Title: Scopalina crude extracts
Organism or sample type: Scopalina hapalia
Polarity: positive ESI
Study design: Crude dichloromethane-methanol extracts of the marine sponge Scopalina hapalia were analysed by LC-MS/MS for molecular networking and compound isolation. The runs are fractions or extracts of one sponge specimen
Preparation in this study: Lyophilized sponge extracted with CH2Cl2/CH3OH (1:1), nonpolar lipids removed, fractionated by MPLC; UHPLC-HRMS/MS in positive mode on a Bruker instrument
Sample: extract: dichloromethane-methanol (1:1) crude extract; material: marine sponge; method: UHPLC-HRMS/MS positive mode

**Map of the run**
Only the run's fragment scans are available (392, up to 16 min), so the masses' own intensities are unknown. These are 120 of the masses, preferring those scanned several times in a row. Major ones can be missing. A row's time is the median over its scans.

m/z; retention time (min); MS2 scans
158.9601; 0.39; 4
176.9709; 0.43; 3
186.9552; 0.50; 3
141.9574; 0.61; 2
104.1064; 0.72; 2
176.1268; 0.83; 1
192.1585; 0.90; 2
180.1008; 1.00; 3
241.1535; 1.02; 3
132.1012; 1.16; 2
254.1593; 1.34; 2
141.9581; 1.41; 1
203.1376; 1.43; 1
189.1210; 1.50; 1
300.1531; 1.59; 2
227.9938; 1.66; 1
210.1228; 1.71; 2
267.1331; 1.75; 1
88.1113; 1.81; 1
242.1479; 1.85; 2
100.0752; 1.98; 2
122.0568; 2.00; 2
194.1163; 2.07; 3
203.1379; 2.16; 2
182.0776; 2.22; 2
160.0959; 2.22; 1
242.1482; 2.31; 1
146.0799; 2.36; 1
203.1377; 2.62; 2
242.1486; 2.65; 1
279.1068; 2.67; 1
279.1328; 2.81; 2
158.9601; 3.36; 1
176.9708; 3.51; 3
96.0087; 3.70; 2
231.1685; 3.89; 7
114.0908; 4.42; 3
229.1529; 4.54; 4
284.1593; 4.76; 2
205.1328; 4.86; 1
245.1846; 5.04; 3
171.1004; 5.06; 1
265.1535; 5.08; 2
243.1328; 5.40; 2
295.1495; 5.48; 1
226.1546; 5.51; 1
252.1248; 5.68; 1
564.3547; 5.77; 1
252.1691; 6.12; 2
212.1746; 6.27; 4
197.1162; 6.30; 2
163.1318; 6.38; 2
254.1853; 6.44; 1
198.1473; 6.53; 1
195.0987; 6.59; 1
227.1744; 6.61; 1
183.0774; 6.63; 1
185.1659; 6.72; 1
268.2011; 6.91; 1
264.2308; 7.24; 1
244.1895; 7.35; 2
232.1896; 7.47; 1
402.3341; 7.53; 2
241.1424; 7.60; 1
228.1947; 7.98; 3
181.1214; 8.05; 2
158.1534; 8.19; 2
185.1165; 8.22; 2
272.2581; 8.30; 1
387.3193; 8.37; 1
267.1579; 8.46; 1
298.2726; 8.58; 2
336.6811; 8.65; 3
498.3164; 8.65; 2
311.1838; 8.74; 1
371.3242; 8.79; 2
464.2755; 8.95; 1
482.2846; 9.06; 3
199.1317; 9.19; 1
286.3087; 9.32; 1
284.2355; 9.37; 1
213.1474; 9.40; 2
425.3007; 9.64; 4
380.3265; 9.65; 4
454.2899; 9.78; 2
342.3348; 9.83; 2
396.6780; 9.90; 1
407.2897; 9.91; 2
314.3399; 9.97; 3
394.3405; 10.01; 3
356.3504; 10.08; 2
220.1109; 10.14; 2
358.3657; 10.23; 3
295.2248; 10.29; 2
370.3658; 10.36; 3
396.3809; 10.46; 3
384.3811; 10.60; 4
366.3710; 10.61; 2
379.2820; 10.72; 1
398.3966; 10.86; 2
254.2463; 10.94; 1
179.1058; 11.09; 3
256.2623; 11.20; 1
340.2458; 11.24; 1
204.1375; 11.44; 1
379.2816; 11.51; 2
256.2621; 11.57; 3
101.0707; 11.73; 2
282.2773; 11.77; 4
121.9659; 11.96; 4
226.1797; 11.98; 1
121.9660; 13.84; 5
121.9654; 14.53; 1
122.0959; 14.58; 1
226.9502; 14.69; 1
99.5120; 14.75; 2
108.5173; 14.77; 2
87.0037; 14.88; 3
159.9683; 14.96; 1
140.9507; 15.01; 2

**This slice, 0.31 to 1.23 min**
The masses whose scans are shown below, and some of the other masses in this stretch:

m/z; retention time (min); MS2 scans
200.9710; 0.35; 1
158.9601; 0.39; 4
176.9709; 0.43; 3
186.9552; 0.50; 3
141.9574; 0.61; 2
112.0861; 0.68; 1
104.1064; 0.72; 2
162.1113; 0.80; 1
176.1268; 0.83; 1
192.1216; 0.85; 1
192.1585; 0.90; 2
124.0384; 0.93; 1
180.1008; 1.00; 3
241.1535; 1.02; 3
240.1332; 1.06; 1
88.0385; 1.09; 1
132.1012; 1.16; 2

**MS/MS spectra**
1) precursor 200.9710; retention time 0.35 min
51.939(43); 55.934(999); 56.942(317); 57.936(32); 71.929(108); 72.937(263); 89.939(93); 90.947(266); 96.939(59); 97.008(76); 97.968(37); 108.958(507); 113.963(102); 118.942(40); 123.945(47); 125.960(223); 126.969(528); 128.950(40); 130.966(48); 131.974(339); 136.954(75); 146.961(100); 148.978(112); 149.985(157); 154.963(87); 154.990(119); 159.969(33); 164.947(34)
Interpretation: Likely inorganic or metal-containing ion.

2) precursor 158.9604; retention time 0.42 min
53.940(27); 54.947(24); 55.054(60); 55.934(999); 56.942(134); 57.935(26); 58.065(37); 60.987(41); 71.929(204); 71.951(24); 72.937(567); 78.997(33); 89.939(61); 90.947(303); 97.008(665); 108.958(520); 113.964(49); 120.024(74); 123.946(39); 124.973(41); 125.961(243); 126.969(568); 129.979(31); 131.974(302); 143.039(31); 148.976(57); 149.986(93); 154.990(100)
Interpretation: Likely inorganic or metal-containing ion.

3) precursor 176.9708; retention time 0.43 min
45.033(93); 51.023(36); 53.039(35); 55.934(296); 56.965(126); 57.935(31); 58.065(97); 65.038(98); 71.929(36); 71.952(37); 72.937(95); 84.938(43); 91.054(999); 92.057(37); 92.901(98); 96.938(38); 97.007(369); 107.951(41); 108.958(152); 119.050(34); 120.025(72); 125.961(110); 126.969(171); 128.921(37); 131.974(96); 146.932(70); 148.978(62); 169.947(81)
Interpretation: No formula scored well. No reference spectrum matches.

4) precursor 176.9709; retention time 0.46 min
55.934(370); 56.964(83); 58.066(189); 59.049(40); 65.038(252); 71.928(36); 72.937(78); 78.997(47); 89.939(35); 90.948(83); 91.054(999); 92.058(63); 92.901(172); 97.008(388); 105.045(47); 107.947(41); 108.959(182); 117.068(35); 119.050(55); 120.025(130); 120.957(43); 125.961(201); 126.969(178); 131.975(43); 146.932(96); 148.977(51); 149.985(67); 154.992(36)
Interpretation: No formula scored well. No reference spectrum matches.

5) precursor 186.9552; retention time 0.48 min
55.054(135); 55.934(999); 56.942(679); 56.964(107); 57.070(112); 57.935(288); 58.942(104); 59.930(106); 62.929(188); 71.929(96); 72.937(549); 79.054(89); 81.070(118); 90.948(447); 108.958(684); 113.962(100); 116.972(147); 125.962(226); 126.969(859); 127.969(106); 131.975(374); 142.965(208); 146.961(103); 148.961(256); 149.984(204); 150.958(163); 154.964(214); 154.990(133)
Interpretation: Likely inorganic or metal-containing ion.

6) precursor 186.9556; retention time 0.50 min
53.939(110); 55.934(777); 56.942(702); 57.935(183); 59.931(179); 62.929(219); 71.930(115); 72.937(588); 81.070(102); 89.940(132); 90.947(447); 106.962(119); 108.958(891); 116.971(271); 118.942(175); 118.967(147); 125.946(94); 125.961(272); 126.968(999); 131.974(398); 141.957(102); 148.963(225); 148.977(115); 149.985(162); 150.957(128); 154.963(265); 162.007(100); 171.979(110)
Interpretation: Likely inorganic or metal-containing ion.

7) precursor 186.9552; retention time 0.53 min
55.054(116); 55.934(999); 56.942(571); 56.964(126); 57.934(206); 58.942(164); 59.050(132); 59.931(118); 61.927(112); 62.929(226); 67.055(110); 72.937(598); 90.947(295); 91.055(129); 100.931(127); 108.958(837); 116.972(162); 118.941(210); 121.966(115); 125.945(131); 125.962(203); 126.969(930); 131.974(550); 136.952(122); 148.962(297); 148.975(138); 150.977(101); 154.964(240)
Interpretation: Likely inorganic or metal-containing ion.

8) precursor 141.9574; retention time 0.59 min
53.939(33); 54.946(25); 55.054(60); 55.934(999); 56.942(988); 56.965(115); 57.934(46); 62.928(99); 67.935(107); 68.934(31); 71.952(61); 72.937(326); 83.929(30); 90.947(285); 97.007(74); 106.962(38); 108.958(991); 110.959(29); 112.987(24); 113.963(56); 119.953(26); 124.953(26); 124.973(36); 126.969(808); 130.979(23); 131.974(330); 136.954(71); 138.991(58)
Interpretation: Likely inorganic or metal-containing ion.

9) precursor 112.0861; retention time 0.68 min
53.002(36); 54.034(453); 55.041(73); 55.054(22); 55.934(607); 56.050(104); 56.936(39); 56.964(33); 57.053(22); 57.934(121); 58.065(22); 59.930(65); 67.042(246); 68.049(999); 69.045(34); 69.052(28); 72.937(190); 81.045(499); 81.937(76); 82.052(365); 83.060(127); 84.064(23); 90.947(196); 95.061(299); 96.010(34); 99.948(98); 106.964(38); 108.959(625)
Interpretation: [M+H]+ of C5H9N3; a weak lead is Histamine, NCCc1c[nH]cn1 or something close to it. Likely class: Organonitrogen compounds.
Fragment ions: 95.061 C5H7N2+ (loss of NH3); 83.060 C4H7N2+ (loss of CH3N); 81.045 C4H5N2+ (loss of CH5N); 68.049 C4H6N+ (loss of CH4N2); 56.050 C3H6N+ (loss of C2H4N2); 54.034 C3H4N+ (loss of C2H6N2)
Possible structures for C5H9N3 [M+H]+ (probability): Histamine, NCCc1c[nH]cn1 0.48; 1,2-dihydropyrazin-2-ylmethanamine, NCC1C=NC=CN1 0.04; none of these 0.48

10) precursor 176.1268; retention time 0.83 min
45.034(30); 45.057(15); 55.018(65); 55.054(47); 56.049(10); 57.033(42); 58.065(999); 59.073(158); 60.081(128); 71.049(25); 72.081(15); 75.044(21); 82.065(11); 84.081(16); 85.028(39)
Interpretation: Ion formula C8H18NO3+; adduct and structure open.
Fragment ions: 60.081 C3H10N+ (loss of C5H8O3); 58.065 C3H8N+ (loss of C5H10O3); 57.033 C3H5O+ (loss of C5H13NO2); 55.054 C4H7+ (loss of C4H11NO3); 55.018 C3H3O+

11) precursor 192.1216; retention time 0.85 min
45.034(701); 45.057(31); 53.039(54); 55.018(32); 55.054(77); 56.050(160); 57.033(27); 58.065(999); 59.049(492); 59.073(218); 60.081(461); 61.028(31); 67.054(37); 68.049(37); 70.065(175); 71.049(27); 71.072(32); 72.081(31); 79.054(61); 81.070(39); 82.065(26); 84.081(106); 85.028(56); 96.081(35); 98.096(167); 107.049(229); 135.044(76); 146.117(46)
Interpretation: Tentative composition C8H18NO4+. The call may need more than this one scan.
Fragment ions: 146.117 C7H16NO2+ (loss of CH2O2); 107.049 C7H7O+; 98.096 C6H12N+ (loss of C2H6O4); 85.028 C4H5O2+; 84.081 C5H10N+ (loss of C3H8O4); 79.054 C6H7+; 70.065 C4H8N+ (loss of C4H10O4); 60.081 C3H10N+ (loss of C5H8O4); 59.049 C3H7O+ (loss of C5H11NO3); 58.065 C3H8N+ (loss of C5H10O4); 56.050 C3H6N+ (loss of C5H12O4); 55.054 C4H7+ (loss of C4H11NO4); 53.039 C4H5+; 45.034 C2H5O+ (loss of C6H13NO3)

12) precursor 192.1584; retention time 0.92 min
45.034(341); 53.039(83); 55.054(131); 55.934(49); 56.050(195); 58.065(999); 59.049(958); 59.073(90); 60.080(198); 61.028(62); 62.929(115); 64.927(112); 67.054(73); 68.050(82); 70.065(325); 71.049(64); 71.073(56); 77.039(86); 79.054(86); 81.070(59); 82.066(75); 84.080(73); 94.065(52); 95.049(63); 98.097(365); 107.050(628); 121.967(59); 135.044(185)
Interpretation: Ion formula C9H22NO3+; adduct and structure open.
Fragment ions: 98.097 C6H12N+; 95.049 C6H7O+; 94.065 C6H8N+; 84.080 C5H10N+; 82.066 C5H8N+; 81.070 C6H9+; 79.054 C6H7+; 77.039 C6H5+; 71.049 C4H7O+; 70.065 C4H8N+; 68.050 C4H6N+; 67.054 C5H7+; 61.028 C2H5O2+ (loss of C7H17NO); 60.080 C3H10N+ (loss of C6H12O3); 59.049 C3H7O+ (loss of C6H15NO2); 58.065 C3H8N+ (loss of C6H14O3); 56.050 C3H6N+; 55.054 C4H7+; 53.039 C4H5+; 45.034 C2H5O+ (loss of C7H17NO2)

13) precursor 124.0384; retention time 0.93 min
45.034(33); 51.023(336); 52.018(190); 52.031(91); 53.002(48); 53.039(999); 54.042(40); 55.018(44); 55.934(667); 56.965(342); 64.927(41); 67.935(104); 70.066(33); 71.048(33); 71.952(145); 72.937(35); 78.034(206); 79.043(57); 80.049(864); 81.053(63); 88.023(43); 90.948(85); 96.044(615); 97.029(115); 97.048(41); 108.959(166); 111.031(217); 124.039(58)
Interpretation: Tentatively nicotinic acid, O=C(O)c1cccnc1 (C6H5NO2, [M+H]+).
Fragment ions: 124.039 C6H6NO2+ precursor; 111.031 C5H5NO2+•; 97.029 C5H5O2+ (loss of HCN); 96.044 C5H6NO+ (loss of CO); 80.049 C5H6N+ (loss of CO2); 78.034 C5H4N+ (loss of CH2O2); 55.018 C3H3O+ (loss of C3H3NO); 53.039 C4H5+ (loss of C2HNO2); 53.002 C3HO+ (loss of C3H5NO); 52.018 C3H2N+ (loss of C3H4O2); 51.023 C4H3+ (loss of C2H3NO2)
Possible structures for C6H5NO2 [M+H]+ (probability): nicotinic acid, O=C(O)c1cccnc1 0.58; Isonicotinic acid, O=C(O)c1ccncc1 0.14; none of these 0.28

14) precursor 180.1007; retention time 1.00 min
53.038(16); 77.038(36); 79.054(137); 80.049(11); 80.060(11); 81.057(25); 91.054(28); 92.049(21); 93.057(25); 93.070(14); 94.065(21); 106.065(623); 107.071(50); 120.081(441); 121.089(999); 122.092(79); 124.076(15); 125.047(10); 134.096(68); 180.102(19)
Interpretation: C10H14NO2+; most likely C10H13NO2 as [M+H]+. No structure assigned. Likely class: Pyridines and derivatives.
Fragment ions: 180.102 C10H14NO2+ precursor; 134.096 C9H12N+ (loss of CH2O2); 121.089 C8H11N+•; 120.081 C8H10N+ (loss of C2H4O2); 106.065 C7H8N+ (loss of C3H6O2); 79.054 C6H7+ (loss of C4H7NO2)

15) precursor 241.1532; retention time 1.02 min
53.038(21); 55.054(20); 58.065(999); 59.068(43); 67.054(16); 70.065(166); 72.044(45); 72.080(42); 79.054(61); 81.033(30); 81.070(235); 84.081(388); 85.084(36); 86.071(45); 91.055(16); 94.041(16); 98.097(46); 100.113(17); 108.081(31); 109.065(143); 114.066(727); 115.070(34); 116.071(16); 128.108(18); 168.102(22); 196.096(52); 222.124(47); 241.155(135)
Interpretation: Tentative composition C12H21N2O3+.
Fragment ions: 241.155 C12H21N2O3+ precursor; 196.096 C10H14NO3+ (loss of C2H7N); 109.065 C7H9O+ (loss of C5H12N2O2); 98.097 C6H12N+ (loss of C6H9NO3); 84.081 C5H10N+ (loss of C7H11NO3); 81.070 C6H9+ (loss of C6H12N2O3); 79.054 C6H7+ (loss of C6H14N2O3); 72.080 C4H10N+ (loss of C8H11NO3); 72.044 C3H6NO+ (loss of C9H15NO2); 70.065 C4H8N+ (loss of C8H13NO3); 58.065 C3H8N+ (loss of C9H13NO3)

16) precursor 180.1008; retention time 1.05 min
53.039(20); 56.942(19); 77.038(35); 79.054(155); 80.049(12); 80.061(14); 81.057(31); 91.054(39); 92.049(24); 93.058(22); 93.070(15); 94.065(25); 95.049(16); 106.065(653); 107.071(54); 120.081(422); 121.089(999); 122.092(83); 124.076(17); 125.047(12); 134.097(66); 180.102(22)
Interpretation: C10H14NO2+; most likely C10H13NO2 as [M+H]+. No structure assigned. Likely class: Pyridines and derivatives.
Fragment ions: 180.102 C10H14NO2+ precursor; 134.097 C9H12N+ (loss of CH2O2); 121.089 C8H11N+•; 120.081 C8H10N+ (loss of C2H4O2); 106.065 C7H8N+ (loss of C3H6O2); 79.054 C6H7+ (loss of C4H7NO2)

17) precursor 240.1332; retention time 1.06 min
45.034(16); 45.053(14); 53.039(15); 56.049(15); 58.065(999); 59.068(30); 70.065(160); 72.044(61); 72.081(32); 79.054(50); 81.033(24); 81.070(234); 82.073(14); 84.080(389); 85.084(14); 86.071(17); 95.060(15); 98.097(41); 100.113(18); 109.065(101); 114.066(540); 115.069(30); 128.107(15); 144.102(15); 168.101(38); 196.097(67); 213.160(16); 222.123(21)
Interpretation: Tentative formulas, best first: C11H18N3O3+ 0.76. If right, neutral C11H17N3O3, [M+H]+. If C11H18N3O3+: peaks explained: 196.097 C10H14NO3+, 114.066 C4H8N3O+, 109.065 C7H9O+, 98.097 C6H12N+, 84.080 C5H10N+, 81.070 C6H9+, 79.054 C6H7+, 72.044 C3H6NO+, 70.065 C4H8N+, 58.065 C3H8N+. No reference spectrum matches.

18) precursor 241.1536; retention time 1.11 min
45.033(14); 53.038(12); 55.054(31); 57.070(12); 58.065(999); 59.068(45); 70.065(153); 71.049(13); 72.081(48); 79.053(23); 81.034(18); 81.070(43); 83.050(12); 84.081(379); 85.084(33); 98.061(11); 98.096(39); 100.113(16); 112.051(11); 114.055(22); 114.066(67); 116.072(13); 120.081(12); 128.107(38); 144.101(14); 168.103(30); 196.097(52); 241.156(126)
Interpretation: Ion formula C12H21N2O3+; adduct and structure open. Likely class: Carboxylic acids and derivatives.
Fragment ions: 241.156 C12H21N2O3+ precursor; 196.097 C10H14NO3+ (loss of C2H7N); 84.081 C5H10N+ (loss of C7H11NO3); 81.070 C6H9+ (loss of C6H12N2O3); 72.081 C4H10N+ (loss of C8H11NO3); 70.065 C4H8N+ (loss of C8H13NO3); 58.065 C3H8N+ (loss of C9H13NO3)

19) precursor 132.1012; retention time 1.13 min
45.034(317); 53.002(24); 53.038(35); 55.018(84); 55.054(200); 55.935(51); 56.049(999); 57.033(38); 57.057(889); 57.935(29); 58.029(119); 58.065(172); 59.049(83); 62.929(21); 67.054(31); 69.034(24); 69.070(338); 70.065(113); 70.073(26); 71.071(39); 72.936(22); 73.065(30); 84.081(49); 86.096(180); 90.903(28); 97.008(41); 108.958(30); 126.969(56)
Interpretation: C6H14NO2+; most likely C6H13NO2 as [M+H]+. No structure assigned.
Fragment ions: 86.096 C5H12N+ (loss of CH2O2); 84.081 C5H10N+ (loss of CH4O2); 70.065 C4H8N+ (loss of C2H6O2); 69.070 C5H9+ (loss of CH5NO2); 59.049 C3H7O+ (loss of C3H7NO); 58.065 C3H8N+ (loss of C3H6O2); 58.029 C2H4NO+ (loss of C4H10O); 56.049 C3H6N+ (loss of C3H8O2); 55.054 C4H7+ (loss of C2H7NO2); 55.018 C3H3O+; 45.034 C2H5O+ (loss of C4H9NO)
Possible structures for C6H13NO2 [M+H]+ (probability): Isoleucine, CCC(C)C(N)C(=O)O 0.25; none of these 0.75

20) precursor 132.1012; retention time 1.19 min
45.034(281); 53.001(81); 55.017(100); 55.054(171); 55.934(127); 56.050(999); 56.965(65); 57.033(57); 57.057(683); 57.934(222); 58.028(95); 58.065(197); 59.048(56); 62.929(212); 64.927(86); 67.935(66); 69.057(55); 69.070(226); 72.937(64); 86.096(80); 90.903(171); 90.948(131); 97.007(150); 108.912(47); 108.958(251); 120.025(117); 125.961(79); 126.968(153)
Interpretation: C6H14NO2+; most likely C6H13NO2 as [M+H]+. No structure assigned.
Fragment ions: 86.096 C5H12N+ (loss of CH2O2); 69.070 C5H9+ (loss of CH5NO2); 59.048 C3H7O+ (loss of C3H7NO); 58.065 C3H8N+ (loss of C3H6O2); 58.028 C2H4NO+ (loss of C4H10O); 57.033 C3H5O+ (loss of C3H9NO); 56.050 C3H6N+ (loss of C3H8O2); 55.054 C4H7+ (loss of C2H7NO2); 55.017 C3H3O+; 53.001 C3HO+; 45.034 C2H5O+ (loss of C4H9NO)
Possible structures for C6H13NO2 [M+H]+ (probability): Isoleucine, CCC(C)C(N)C(=O)O 0.25; none of these 0.75

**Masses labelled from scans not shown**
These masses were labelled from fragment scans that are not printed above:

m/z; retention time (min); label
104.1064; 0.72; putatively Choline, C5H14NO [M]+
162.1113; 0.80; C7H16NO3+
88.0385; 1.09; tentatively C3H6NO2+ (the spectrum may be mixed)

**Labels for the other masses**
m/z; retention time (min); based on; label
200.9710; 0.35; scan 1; probably an inorganic or metal-containing ion
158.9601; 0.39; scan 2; probably an inorganic or metal-containing ion
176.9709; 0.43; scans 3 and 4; unknown
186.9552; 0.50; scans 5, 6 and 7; probably an inorganic or metal-containing ion
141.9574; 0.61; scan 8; probably an inorganic or metal-containing ion
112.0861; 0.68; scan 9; tentatively Histamine or an isomer, C5H9N3 [M+H]+
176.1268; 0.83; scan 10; C8H18NO3+
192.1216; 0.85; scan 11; tentatively C8H18NO4+
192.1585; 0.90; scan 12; C9H22NO3+
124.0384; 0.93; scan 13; tentatively nicotinic acid, C6H5NO2 [M+H]+
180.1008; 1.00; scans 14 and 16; probably C10H13NO2 [M+H]+
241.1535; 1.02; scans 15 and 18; tentatively C12H21N2O3+
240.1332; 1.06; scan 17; unknown
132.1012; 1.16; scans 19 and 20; probably C6H13NO2 [M+H]+